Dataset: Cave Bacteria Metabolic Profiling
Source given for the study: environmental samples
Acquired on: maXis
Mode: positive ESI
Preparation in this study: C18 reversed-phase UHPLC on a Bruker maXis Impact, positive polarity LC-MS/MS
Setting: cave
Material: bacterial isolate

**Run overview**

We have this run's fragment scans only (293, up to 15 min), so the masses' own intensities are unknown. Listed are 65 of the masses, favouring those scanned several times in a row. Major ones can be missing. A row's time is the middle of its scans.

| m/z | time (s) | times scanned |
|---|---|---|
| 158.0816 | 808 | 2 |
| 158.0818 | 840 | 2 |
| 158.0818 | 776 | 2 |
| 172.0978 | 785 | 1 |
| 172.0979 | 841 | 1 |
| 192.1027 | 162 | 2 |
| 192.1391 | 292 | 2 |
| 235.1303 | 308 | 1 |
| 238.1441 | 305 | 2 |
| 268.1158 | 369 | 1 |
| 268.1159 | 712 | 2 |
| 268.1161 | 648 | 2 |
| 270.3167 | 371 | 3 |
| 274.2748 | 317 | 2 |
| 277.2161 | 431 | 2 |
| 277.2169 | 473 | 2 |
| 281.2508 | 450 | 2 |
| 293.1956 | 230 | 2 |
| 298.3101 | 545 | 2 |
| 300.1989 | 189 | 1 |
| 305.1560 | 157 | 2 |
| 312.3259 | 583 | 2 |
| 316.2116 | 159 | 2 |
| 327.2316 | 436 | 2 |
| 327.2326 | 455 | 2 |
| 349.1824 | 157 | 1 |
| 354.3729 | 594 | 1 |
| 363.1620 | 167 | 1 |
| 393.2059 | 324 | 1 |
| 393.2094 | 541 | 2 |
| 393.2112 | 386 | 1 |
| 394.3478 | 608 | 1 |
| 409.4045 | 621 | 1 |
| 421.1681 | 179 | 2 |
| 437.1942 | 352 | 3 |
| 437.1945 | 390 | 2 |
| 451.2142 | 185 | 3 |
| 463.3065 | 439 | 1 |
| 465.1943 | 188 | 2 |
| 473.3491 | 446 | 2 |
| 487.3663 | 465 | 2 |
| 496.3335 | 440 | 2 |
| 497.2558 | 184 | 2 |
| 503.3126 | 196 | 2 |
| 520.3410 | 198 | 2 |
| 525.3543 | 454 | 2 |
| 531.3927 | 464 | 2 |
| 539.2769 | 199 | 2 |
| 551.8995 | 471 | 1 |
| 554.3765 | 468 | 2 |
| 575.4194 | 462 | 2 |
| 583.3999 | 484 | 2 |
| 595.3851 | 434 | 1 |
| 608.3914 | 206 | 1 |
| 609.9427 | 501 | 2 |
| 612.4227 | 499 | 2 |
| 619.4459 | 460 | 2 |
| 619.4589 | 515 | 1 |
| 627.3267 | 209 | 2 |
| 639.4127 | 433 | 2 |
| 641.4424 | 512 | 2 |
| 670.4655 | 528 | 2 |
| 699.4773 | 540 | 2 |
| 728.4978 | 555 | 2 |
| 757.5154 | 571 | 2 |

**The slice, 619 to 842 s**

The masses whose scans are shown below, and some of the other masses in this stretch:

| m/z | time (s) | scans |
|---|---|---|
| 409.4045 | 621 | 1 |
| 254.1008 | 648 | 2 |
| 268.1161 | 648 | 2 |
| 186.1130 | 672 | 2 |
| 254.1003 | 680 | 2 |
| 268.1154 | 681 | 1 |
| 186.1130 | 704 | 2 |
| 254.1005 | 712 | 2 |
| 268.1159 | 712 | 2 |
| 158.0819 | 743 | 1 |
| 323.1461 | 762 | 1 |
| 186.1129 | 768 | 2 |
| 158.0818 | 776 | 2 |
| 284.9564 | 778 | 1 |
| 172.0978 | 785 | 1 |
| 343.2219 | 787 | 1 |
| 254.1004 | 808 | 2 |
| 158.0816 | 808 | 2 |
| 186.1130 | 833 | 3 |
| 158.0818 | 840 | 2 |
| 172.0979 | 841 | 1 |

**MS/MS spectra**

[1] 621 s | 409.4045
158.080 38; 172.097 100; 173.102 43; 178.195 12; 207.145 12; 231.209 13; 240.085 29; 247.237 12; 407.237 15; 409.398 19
Not annotated.

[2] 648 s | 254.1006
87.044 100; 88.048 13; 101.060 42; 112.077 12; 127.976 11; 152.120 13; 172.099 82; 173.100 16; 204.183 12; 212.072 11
C10H17NNaO5+; most likely C10H17NO5 as [M+Na]+. No structure assigned. This scan alone may not settle the call. (p = 0.75).
Ranked candidates for C10H17NO5 [M+Na]+:
- 2-[acetyl(2-acetyloxyethyl)amino]ethyl acetate, CC(=O)OCCN(CCOC(C)=O)C(C)=O (0.37)
- not listed (0.63)
Assigned peaks:
- 87.044 C4H7O2+
- 101.060 C5H9O2+
- 112.077 C6H10NO+
- 172.099 C8H14NO3+ (loss of C2H3NaO2)

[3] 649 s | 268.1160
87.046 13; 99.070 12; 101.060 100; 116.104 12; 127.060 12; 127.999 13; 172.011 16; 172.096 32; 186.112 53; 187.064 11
Ranked ion formulas (unconfirmed): C13H18NO5+ 0.17. Small ions: 87.046 C4H7O2+.

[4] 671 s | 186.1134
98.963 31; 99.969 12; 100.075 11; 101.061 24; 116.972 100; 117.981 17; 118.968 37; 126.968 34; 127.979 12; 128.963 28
Likely inorganic or metal-containing ion. This scan alone may not settle the call. (p = 0.76)

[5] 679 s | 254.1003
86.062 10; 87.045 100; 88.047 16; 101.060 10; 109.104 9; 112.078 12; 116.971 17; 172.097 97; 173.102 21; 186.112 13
C10H17NNaO5+; most likely C10H17NO5 as [M+Na]+. No structure assigned. This scan alone may not settle the call. (p = 0.74).
Ranked candidates for C10H17NO5 [M+Na]+:
- 2-[acetyl(2-acetyloxyethyl)amino]ethyl acetate, CC(=O)OCCN(CCOC(C)=O)C(C)=O (0.37)
- not listed (0.63)
Assigned peaks:
- 86.062 C4H8NO+
- 87.045 C4H7O2+
- 101.060 C5H9O2+
- 172.097 C8H14NO3+ (loss of C2H3NaO2)

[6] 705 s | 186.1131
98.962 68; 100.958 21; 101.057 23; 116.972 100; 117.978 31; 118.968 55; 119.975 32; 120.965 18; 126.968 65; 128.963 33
Tentative composition C9H16NO3+. This spectrum alone may not be enough to confirm it. Some main peaks are unassigned, so the spectrum may be mixed.

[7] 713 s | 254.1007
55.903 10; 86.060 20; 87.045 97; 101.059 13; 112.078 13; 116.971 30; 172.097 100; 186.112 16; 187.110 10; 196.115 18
C10H17NNaO5+; most likely C10H17NO5 as [M+Na]+. No structure assigned. This scan alone may not settle the call. (p = 0.74).
Ranked candidates for C10H17NO5 [M+Na]+:
- 2-[acetyl(2-acetyloxyethyl)amino]ethyl acetate, CC(=O)OCCN(CCOC(C)=O)C(C)=O (0.37)
- not listed (0.63)
Assigned peaks:
- 86.060 C4H8NO+
- 87.045 C4H7O2+
- 101.059 C5H9O2+
- 172.097 C8H14NO3+ (loss of C2H3NaO2)

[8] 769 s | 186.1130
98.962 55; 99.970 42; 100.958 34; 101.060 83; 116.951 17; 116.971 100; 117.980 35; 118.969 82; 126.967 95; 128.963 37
Tentative composition C9H16NO3+. This spectrum alone may not be enough to confirm it. Some main peaks are unassigned, so the spectrum may be mixed.

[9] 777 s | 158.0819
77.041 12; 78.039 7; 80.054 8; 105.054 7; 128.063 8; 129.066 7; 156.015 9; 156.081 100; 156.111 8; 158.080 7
Tentative composition C7H12NO3+. This scan alone may not settle the call. Some main peaks are unassigned, so the spectrum may be mixed.

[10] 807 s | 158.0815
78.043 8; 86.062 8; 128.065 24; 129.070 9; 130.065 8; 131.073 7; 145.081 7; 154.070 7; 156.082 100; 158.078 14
Tentative composition C7H12NO3+. This scan alone may not settle the call. Some main peaks are unassigned, so the spectrum may be mixed.

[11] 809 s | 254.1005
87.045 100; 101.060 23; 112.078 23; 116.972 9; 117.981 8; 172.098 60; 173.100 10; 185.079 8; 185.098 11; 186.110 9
C10H17NNaO5+; most likely C10H17NO5 as [M+Na]+. No structure assigned. This scan alone may not settle the call. (p = 0.73).
Ranked candidates for C10H17NO5 [M+Na]+:
- 2-[acetyl(2-acetyloxyethyl)amino]ethyl acetate, CC(=O)OCCN(CCOC(C)=O)C(C)=O (0.37)
- not listed (0.63)
Assigned peaks:
- 87.045 C4H7O2+
- 101.060 C5H9O2+
- 172.098 C8H14NO3+ (loss of C2H3NaO2)
- 185.079 C7H14NaO4+ (loss of C3H3NO)

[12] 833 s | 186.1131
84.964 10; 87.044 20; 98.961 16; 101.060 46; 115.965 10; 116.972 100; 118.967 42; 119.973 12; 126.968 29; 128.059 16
Tentative composition C9H16NO3+. This scan alone may not settle the call. Some main peaks are unassigned, so the spectrum may be mixed.

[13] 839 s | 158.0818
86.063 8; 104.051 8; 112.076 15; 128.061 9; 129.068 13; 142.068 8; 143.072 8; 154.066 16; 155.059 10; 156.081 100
Tentative composition C7H12NO3+. This scan alone may not settle the call. Some main peaks are unassigned, so the spectrum may be mixed.

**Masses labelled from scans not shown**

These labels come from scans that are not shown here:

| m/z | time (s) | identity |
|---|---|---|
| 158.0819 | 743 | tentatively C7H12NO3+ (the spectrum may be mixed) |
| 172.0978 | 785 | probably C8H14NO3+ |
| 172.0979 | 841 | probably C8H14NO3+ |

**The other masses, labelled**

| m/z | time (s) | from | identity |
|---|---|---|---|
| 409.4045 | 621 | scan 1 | unknown |
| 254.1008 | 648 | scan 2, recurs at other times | probably C10H17NO5 [M+Na]+ (perhaps background, or a peak's tail) |
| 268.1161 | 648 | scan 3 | unknown |
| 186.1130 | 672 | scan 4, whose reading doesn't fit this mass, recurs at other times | unknown (perhaps background, or a peak's tail) |
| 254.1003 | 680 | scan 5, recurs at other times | probably C10H17NO5 [M+Na]+ (perhaps background, or a peak's tail) |
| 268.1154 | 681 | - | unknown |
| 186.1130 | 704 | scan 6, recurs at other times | tentatively C9H16NO3+ (the spectrum may be mixed) (perhaps background, or a peak's tail) |
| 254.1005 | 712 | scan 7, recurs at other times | probably C10H17NO5 [M+Na]+ (perhaps background, or a peak's tail) |
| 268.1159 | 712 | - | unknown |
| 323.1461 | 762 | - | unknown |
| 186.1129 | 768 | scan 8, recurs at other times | tentatively C9H16NO3+ (the spectrum may be mixed) (perhaps background, or a peak's tail) |
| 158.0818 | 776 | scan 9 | tentatively C7H12NO3+ (the spectrum may be mixed) |
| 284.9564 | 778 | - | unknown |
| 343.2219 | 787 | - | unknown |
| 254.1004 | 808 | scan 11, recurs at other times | probably C10H17NO5 [M+Na]+ (perhaps background, or a peak's tail) |
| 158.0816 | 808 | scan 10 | tentatively C7H12NO3+ (the spectrum may be mixed) |
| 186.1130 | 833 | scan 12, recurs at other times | tentatively C9H16NO3+ (the spectrum may be mixed) (perhaps background, or a peak's tail) |
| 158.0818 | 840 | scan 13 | tentatively C7H12NO3+ (the spectrum may be mixed) |